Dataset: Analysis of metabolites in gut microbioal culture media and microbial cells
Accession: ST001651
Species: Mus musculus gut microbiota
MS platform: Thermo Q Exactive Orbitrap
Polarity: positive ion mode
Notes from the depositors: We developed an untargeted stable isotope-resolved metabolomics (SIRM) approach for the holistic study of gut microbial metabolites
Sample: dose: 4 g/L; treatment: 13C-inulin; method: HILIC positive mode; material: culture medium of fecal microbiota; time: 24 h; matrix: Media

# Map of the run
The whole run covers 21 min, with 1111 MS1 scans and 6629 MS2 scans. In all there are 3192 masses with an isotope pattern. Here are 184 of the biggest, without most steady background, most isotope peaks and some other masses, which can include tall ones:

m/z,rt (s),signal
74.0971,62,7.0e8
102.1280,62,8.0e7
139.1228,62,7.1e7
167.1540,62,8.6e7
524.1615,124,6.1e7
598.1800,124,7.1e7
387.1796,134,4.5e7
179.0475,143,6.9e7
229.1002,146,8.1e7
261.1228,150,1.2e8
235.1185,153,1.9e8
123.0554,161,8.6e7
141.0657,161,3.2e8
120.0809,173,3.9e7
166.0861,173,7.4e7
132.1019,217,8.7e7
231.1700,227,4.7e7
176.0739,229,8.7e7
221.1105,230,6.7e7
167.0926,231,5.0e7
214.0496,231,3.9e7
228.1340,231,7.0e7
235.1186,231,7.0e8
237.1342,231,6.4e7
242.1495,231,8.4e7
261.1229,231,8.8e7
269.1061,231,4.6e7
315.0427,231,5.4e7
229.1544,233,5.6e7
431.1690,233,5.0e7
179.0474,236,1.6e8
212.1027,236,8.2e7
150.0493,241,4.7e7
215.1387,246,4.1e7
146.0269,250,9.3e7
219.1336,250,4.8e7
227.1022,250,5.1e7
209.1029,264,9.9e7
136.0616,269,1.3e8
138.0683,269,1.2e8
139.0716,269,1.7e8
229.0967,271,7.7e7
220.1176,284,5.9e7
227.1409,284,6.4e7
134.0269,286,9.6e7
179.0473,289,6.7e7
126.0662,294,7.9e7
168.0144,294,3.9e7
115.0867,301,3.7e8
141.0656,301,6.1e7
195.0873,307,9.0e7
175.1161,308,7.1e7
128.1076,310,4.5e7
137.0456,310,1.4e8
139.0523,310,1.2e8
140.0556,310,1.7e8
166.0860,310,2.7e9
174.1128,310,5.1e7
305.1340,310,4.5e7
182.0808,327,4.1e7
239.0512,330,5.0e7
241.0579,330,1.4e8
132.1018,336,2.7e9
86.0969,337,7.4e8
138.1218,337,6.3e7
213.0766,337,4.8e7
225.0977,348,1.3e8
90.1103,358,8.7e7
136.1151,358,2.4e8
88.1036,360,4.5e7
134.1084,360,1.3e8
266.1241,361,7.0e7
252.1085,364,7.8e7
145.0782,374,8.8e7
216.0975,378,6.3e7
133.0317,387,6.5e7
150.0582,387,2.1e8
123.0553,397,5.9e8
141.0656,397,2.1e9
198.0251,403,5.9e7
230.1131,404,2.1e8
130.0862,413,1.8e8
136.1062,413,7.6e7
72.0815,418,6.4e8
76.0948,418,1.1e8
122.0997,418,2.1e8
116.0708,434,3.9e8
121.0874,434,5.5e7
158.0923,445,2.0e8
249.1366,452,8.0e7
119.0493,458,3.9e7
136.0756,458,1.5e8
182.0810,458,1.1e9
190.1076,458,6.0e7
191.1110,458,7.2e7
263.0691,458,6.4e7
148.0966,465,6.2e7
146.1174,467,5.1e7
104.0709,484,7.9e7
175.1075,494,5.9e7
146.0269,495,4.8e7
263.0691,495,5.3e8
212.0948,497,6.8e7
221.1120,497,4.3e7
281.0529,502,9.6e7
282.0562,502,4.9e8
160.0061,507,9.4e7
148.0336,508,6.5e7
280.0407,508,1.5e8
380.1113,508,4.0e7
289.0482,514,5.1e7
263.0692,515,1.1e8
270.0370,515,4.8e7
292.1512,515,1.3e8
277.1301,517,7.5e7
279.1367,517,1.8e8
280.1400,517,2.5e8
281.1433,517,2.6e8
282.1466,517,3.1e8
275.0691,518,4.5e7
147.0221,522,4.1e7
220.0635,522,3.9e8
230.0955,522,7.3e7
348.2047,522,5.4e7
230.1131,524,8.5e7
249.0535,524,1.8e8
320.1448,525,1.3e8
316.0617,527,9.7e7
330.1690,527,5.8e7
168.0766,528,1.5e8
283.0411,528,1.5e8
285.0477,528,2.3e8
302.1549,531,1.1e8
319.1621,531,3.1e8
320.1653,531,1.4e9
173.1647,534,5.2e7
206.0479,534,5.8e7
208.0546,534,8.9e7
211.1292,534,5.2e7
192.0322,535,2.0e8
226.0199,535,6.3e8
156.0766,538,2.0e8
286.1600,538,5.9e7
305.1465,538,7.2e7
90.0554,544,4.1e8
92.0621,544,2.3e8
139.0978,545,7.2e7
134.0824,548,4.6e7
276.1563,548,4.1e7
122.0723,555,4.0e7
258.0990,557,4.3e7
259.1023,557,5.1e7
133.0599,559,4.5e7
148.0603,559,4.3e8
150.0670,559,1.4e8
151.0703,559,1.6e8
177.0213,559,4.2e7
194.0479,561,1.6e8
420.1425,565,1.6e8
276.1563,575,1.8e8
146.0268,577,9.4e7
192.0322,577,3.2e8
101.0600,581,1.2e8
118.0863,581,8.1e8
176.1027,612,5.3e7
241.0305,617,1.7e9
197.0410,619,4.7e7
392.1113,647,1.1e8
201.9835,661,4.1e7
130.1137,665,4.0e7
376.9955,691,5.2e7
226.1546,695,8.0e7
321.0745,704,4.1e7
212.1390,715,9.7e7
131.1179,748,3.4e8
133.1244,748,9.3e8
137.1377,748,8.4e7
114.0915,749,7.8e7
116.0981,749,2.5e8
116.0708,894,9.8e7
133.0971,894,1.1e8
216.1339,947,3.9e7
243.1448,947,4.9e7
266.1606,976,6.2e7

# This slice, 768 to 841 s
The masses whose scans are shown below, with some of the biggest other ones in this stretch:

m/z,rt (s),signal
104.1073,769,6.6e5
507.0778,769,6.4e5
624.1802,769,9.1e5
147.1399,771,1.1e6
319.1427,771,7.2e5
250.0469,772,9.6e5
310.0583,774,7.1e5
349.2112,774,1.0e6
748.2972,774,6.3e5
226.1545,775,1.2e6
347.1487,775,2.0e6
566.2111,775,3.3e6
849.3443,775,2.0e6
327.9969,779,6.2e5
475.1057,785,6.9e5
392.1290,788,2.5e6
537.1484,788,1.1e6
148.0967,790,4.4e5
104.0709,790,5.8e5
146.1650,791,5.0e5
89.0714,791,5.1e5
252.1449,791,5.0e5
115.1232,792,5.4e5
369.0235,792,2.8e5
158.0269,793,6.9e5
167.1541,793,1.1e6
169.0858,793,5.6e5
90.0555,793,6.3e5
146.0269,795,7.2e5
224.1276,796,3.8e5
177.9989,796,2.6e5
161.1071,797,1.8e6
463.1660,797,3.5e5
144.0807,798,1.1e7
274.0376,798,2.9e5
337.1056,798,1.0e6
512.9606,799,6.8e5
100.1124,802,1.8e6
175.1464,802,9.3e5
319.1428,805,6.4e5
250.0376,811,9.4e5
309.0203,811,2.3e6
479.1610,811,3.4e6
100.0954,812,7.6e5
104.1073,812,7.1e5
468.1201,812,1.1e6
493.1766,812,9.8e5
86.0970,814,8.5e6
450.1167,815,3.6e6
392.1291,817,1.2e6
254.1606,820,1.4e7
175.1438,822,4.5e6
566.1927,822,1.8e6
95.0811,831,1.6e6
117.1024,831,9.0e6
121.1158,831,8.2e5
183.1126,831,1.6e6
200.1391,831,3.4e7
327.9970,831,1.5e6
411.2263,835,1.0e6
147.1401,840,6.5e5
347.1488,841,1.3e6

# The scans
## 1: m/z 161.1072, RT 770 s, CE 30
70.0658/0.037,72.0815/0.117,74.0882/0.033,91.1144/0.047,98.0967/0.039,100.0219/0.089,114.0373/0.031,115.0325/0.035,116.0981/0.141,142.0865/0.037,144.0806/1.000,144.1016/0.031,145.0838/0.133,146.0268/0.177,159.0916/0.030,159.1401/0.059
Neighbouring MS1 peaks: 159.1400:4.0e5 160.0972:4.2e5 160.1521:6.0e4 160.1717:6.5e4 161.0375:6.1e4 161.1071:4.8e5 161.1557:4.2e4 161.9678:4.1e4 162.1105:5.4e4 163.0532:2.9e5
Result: Likely formula C10H12N2 ([M+H]+, ion C10H13N2+). Confidence 0.96. Likely class: Indoles and derivatives.
Structure candidates for C10H12N2 [M+H]+, most likely first: Tryptamine, NCCc1c[nH]c2ccccc12 (44%) | other (56%)
Peaks: 72.0815 C4H10N+ (C6H3N lost) | 144.0806 C10H10N+ (NH3 lost)

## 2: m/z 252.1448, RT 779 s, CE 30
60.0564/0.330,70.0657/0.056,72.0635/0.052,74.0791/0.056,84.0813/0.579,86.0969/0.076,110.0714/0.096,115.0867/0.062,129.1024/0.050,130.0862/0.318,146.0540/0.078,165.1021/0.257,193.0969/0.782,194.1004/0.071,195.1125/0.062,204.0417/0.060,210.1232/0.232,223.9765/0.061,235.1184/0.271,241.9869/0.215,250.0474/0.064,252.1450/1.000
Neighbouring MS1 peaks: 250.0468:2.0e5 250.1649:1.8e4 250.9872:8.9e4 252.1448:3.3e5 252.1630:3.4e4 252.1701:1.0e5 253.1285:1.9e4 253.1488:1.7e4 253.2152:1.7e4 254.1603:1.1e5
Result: Losses from the precursor: NH3 to 235.1184. Ranked ion formulas (unconfirmed): C11H18N5O2+, score 0.82. Top candidate: [M+H]+ of C11H17N5O2. Under C11H18N5O2+: fragments: 235.1184 C11H15N4O2+, 210.1232 C10H16N3O2+, 195.1125 C10H15N2O2+, 193.0969 C10H13N2O2+, 165.1021 C9H13N2O+, 130.0862 C6H12NO2+, 129.1024 C6H13N2O+, 115.0867 C5H11N2O+, 110.0714 C5H8N3+, 86.0969 C5H12N+, 84.0813 C5H10N+, 70.0657 C4H8N+.

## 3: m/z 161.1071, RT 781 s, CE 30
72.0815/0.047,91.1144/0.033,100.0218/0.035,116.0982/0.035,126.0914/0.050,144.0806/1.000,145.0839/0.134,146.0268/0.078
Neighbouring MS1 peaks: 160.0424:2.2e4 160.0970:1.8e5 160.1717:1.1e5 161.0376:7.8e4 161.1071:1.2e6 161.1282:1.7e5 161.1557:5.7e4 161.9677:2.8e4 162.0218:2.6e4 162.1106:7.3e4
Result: Likely formula C10H12N2 ([M+H]+, ion C10H13N2+). Confidence 0.98. Likely class: Indoles and derivatives.
Structure candidates for C10H12N2 [M+H]+, most likely first: Tryptamine, NCCc1c[nH]c2ccccc12 (45%) | other (55%)
Peaks: 72.0815 C4H10N+ (C6H3N lost) | 144.0806 C10H10N+ (NH3 lost)

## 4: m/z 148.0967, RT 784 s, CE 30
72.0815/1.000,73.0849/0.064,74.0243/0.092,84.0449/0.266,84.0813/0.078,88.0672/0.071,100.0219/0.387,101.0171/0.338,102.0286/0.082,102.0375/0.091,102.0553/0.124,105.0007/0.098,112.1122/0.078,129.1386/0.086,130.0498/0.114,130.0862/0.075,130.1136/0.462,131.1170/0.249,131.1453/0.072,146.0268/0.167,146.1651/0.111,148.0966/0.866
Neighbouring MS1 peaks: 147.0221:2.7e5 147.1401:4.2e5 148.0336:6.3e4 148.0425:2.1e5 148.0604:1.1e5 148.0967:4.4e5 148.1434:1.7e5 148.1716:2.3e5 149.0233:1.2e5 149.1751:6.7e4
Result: Composition C6H14NO3+; not identified further. This ion alone may not settle the call. The spectrum may be mixed.

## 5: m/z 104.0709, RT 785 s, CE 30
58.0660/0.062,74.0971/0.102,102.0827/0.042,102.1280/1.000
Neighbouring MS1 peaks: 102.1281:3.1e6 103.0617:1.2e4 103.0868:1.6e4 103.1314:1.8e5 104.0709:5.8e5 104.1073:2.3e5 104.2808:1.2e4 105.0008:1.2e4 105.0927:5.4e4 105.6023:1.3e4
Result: Best ion formula, uncertain: C4H10NO2+. Much of the strong signal is not assigned to this ion.

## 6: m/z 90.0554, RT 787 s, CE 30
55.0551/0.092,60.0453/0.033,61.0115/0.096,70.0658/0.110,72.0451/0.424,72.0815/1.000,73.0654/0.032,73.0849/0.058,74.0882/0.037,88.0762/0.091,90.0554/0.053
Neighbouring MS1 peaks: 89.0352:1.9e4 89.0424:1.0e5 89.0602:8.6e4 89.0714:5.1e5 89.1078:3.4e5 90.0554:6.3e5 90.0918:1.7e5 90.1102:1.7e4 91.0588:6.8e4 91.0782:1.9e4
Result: Losses from the precursor: H2O to 72.0451. By mass alone: 72.0451 C3H6NO+.

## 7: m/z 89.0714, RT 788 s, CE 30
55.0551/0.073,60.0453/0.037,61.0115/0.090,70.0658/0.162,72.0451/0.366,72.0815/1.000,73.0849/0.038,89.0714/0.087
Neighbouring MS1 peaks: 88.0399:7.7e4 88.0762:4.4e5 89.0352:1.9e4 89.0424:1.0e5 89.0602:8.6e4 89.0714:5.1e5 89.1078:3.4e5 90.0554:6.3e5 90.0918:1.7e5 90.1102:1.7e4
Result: Losses from the precursor: NH3 to 72.0451. By mass alone: 72.0451 C3H6NO+. The spectrum may be mixed.

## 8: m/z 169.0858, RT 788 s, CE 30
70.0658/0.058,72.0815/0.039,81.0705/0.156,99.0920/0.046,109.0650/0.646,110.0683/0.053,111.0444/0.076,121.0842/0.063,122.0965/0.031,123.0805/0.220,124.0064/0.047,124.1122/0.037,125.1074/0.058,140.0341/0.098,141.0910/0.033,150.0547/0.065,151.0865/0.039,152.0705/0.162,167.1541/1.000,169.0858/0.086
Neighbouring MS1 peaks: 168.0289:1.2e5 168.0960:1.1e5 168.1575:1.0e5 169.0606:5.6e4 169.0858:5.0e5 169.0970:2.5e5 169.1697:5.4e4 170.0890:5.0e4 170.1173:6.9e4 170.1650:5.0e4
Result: Likely formula C9H12O3 ([M+H]+, ion C9H13O3+).

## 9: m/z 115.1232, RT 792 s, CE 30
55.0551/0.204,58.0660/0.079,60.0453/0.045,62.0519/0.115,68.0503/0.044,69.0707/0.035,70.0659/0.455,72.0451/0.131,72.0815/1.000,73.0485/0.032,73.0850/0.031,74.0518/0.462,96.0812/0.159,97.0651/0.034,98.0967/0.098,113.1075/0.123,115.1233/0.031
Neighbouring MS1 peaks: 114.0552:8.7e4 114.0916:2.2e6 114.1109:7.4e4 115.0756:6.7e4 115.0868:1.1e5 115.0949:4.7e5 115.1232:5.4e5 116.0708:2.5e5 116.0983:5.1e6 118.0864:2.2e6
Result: Likely formula C6H14N2 ([M+H]+, ion C6H15N2+). Confidence 0.79. The spectrum may be mixed.
Peaks: 55.0551 C4H7+ (C2H8N2 lost) | 58.0660 C3H8N+ (C3H7N lost) | 70.0659 C4H8N+ (C2H7N lost) | 72.0815 C4H10N+ (C2H5N lost) | 98.0967 C6H12N+ (NH3 lost) | 115.1233 C6H15N2+ (precursor)

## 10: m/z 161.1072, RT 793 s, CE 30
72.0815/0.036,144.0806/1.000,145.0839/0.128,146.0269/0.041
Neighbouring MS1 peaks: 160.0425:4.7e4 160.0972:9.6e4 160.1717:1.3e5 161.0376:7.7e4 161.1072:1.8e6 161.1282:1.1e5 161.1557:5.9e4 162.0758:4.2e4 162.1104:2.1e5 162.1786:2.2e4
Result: Likely formula C10H12N2 ([M+H]+, ion C10H13N2+). Confidence 0.99. Likely class: Indoles and derivatives.
Structure candidates for C10H12N2 [M+H]+, most likely first: Tryptamine, NCCc1c[nH]c2ccccc12 (45%) | other (55%)
Peaks: 144.0806 C10H10N+ (NH3 lost)

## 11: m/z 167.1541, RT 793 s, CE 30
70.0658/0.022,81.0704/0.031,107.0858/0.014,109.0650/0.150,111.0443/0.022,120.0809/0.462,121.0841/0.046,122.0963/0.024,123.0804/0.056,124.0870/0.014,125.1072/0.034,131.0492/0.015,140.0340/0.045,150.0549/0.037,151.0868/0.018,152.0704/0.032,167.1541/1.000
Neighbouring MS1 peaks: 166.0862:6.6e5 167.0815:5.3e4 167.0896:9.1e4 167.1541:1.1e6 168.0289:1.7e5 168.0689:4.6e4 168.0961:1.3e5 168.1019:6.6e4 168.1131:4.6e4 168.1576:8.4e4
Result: Composition C10H19N2+; not identified further. This ion alone may not settle the call.

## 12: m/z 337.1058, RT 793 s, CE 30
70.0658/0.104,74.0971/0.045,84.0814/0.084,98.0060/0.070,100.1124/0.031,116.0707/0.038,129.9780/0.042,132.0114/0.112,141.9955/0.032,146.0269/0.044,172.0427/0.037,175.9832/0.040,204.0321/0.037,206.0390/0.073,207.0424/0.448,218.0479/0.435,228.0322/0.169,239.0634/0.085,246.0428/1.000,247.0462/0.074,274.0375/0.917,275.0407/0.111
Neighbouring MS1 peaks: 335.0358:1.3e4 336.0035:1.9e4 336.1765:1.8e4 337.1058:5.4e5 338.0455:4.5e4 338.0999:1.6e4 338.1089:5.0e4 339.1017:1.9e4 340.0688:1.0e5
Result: Losses from the precursor: C3H9NO2 to 246.0428. By mass alone: 84.0814 C5H10N+, 70.0658 C4H8N+.

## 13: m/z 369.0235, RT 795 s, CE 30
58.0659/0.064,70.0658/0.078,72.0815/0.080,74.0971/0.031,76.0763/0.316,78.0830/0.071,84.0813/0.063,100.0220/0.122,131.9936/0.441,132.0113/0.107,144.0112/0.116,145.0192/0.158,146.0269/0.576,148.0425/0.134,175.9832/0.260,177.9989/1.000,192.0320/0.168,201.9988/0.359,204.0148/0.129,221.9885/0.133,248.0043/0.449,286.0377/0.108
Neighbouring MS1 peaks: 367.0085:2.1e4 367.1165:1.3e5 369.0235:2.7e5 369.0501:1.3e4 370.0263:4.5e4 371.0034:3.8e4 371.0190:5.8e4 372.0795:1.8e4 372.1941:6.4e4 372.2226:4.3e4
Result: By mass alone: 84.0813 C5H10N+, 76.0763 C3H10NO+, 72.0815 C4H10N+, 70.0658 C4H8N+.

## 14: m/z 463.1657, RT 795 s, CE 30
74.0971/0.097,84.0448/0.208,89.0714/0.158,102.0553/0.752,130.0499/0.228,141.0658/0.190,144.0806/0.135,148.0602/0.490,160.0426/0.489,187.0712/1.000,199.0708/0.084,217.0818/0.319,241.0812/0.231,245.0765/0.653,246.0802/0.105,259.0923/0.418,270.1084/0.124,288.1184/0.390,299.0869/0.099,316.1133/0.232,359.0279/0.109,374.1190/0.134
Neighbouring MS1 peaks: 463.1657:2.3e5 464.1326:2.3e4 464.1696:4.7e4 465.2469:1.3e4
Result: By mass alone: 144.0806 C10H10N+, 141.0658 C6H9N2O2+, 130.0499 C5H8NO3+, 102.0553 C4H8NO2+, 89.0714 C3H9N2O+, 84.0448 C4H6NO+, 74.0971 C4H12N+. Commonly read as 84.0448 (glutamate or glutamine fragment), though other structures fit. Ranked ion formulas (unconfirmed): C26H24FN2O5+, score 0.27.

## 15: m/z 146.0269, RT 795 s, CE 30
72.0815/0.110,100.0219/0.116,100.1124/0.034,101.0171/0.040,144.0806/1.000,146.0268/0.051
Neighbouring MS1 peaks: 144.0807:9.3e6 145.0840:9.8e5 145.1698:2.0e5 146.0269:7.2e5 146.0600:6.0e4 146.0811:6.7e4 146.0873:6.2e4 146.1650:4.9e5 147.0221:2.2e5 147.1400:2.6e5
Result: Best ion formula, uncertain: C5H8NO2S+. Much of the strong signal is not assigned to this ion. The spectrum may be mixed.

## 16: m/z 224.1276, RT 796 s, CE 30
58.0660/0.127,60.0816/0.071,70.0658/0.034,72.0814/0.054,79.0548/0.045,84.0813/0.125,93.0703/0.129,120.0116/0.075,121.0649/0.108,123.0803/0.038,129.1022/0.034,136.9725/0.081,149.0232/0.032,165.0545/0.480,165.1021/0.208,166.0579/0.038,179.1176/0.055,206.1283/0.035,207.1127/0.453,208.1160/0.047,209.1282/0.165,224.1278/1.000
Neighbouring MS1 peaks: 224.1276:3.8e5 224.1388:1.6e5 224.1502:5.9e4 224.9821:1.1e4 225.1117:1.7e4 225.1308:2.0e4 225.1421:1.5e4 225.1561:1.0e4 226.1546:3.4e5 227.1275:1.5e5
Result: Best ion formula, uncertain: C12H18NO3+. This scan alone may not settle the call. Confidence 0.79.
Peaks: 58.0660 C3H8N+ (C9H10O3 lost) | 60.0816 C3H10N+ (C9H8O3 lost) | 70.0658 C4H8N+ (C8H10O3 lost) | 72.0814 C4H10N+ (C8H8O3 lost) | 79.0548 C6H7+ (C6H11NO3 lost) | 84.0813 C5H10N+ (C7H8O3 lost) | 93.0703 C7H9+ (C5H9NO3 lost) | 121.0649 C8H9O+ (C4H9NO2 lost) | 123.0803 C8H11O+ (C4H7NO2 lost) | 165.0545 C9H9O3+ (C3H9N lost) | 224.1278 C12H18NO3+ (precursor)

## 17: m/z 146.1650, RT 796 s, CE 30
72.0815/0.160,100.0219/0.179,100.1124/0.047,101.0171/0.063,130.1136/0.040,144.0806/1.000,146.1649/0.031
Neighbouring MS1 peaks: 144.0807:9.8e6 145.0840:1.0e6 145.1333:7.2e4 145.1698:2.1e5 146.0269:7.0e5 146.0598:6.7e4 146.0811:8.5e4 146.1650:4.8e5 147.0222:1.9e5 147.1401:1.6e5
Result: [M+H]+ of C7H19N3; best candidate, uncertain: spermidine, NCCCCNCCCN. Much of the strong signal is not assigned to this ion. The spectrum may be mixed.

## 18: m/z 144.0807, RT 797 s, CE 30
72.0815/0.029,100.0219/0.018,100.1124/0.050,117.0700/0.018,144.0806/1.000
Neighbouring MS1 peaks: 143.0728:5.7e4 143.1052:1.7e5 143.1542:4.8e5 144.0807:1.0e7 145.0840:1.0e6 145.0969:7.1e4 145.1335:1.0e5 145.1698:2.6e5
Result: This mass peaks at the same time as that of scan 1, and the two masses fit one molecule, C10H12N2, as [M+H]+ there and [M+H-NH3]+ here. The ion is then C10H10N+.

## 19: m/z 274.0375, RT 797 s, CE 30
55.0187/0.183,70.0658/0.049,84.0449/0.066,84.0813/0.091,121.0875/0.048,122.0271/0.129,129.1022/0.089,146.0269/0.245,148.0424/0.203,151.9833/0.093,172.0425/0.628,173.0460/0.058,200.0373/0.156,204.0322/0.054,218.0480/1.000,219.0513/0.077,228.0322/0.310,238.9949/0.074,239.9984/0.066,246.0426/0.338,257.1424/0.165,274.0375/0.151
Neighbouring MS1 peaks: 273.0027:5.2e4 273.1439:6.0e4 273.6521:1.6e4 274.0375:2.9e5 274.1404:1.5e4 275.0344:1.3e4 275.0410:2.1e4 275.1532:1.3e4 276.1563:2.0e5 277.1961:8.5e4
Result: Best ion formula, uncertain: C10H12NO6S+. Confidence 0.71.
Peaks: 55.0187 C3H3O+ | 70.0658 C4H8N+ | 84.0449 C4H6NO+ (C6H6O5S lost) | 122.0271 C3H8NO2S+ (C7H4O4 lost) | 146.0269 C5H8NO2S+ (C5H4O4 lost) | 172.0425 C7H10NO2S+ (C3H2O4 lost) | 200.0373 C8H10NO3S+ (C2H2O3 lost) | 204.0322 C7H10NO4S+ (C3H2O2 lost) | 218.0480 C8H12NO4S+ (C2O2 lost) | 228.0322 C9H10NO4S+ (CH2O2 lost) | 246.0426 C9H12NO5S+ (CO lost) | 274.0375 C10H12NO6S+ (precursor)

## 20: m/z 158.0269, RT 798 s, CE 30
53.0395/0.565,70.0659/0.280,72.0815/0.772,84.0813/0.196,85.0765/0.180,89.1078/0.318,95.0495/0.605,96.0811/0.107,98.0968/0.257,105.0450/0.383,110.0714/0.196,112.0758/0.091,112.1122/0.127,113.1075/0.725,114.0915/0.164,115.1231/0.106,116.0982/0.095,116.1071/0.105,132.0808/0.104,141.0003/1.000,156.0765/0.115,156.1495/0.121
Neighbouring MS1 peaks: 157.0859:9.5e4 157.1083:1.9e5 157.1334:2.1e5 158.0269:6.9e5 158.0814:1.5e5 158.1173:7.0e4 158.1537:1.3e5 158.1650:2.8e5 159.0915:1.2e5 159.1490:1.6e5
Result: Likely Benzenesulfonamide, NS(=O)(=O)c1ccccc1 or a close isomer (C6H7NO2S, [M+H]+). Much of the strong signal is not assigned to this ion. The spectrum may be mixed.

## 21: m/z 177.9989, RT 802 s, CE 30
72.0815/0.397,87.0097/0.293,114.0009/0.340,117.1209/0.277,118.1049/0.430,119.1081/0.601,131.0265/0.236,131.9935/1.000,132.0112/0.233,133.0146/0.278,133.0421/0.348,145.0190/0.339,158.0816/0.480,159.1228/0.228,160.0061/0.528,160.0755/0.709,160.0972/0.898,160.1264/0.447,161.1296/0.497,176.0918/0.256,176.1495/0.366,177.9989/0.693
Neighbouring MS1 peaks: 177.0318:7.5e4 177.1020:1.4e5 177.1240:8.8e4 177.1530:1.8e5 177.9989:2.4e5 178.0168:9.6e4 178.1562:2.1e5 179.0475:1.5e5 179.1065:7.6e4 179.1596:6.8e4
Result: Best ion formula, uncertain: C5H8NO2S2+. Much of the strong signal is not assigned to this ion. The spectrum may be mixed.

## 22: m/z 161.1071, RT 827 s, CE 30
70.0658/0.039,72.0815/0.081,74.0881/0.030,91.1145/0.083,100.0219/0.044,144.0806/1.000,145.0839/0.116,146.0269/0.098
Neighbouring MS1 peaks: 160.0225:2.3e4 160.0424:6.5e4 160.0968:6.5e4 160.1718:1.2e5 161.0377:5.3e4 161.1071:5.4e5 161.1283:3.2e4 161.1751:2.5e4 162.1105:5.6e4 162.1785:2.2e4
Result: Likely formula C10H12N2 ([M+H]+, ion C10H13N2+). Confidence 0.98. Likely class: Indoles and derivatives.
Structure candidates for C10H12N2 [M+H]+, most likely first: Tryptamine, NCCc1c[nH]c2ccccc12 (45%) | other (55%)
Peaks: 72.0815 C4H10N+ (C6H3N lost) | 144.0806 C10H10N+ (NH3 lost)

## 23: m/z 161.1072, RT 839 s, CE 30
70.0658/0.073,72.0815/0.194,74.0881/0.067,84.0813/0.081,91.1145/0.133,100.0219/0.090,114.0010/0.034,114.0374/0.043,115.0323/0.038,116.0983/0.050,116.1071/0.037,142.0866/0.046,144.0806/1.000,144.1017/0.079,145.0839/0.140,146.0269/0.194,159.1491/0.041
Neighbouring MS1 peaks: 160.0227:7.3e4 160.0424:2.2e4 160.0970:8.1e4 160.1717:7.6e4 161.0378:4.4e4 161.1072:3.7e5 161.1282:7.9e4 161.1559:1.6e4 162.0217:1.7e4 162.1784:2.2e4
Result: Likely formula C10H12N2 ([M+H]+, ion C10H13N2+). Confidence 0.96. Likely class: Indoles and derivatives.
Structure candidates for C10H12N2 [M+H]+, most likely first: Tryptamine, NCCc1c[nH]c2ccccc12 (44%) | other (56%)
Peaks: 70.0658 C4H8N+ (C6H5N lost) | 72.0815 C4H10N+ (C6H3N lost) | 84.0813 C5H10N+ (C5H3N lost) | 144.0806 C10H10N+ (NH3 lost)

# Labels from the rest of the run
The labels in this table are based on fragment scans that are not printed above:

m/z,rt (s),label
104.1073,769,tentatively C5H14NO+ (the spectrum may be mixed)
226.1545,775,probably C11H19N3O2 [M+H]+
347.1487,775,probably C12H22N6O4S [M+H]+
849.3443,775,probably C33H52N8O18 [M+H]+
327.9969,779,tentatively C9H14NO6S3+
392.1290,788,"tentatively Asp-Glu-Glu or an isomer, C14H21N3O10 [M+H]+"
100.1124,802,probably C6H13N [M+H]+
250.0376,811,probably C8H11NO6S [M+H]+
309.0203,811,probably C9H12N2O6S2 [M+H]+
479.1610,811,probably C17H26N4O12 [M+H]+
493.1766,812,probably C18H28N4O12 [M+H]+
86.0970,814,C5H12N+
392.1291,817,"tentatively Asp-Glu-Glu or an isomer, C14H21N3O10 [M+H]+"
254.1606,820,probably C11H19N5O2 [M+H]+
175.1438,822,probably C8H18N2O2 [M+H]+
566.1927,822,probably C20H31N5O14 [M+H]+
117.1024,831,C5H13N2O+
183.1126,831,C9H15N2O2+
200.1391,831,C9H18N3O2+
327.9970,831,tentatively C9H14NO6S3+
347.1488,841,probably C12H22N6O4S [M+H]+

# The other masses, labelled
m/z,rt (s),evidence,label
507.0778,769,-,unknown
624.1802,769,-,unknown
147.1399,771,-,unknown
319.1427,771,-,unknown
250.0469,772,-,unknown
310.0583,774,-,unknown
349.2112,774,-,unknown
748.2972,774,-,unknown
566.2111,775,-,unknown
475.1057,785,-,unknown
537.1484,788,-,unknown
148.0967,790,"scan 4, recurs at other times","probably C6H14NO3+ (the spectrum may be mixed) (perhaps background, or a peak's tail)"
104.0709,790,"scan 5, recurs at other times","tentatively C4H10NO2+ (the spectrum may be mixed) (perhaps background, or a peak's tail)"
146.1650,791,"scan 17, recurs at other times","tentatively spermidine, C7H19N3 [M+H]+ (the spectrum may be mixed) (perhaps background, or a peak's tail)"
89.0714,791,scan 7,unknown
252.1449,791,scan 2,unknown
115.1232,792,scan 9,probably C6H14N2 [M+H]+ (the spectrum may be mixed)
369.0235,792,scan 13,unknown
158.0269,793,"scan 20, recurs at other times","likely Benzenesulfonamide or an isomer, C6H7NO2S [M+H]+ (the spectrum may be mixed) (perhaps background, or a peak's tail)"
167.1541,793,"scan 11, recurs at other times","probably C10H19N2+ (perhaps background, or a peak's tail)"
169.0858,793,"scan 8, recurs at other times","probably C9H12O3 [M+H]+ (perhaps background, or a peak's tail)"
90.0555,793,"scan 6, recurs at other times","unknown (perhaps background, or a peak's tail)"
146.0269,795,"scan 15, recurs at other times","tentatively C5H8NO2S+ (the spectrum may be mixed) (perhaps background, or a peak's tail)"
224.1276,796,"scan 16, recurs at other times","tentatively C12H18NO3+ (perhaps background, or a peak's tail)"
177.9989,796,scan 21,tentatively C5H8NO2S2+ (the spectrum may be mixed)
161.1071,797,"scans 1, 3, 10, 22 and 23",probably C10H12N2 [M+H]+
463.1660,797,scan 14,unknown
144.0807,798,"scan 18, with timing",probably [M+H-NH3]+ of the molecule that gives 161.1071 (C10H12N2)
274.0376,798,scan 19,tentatively C10H12NO6S+
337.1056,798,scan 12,unknown
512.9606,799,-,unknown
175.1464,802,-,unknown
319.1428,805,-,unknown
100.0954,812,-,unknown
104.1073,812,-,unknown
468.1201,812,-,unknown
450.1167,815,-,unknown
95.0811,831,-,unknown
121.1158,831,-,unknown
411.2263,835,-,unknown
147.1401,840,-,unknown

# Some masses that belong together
- At 797 s, 2 masses probably come from one molecule, C10H12N2: 161.1071 [M+H]+ and 144.0807 [M+H-NH3]+.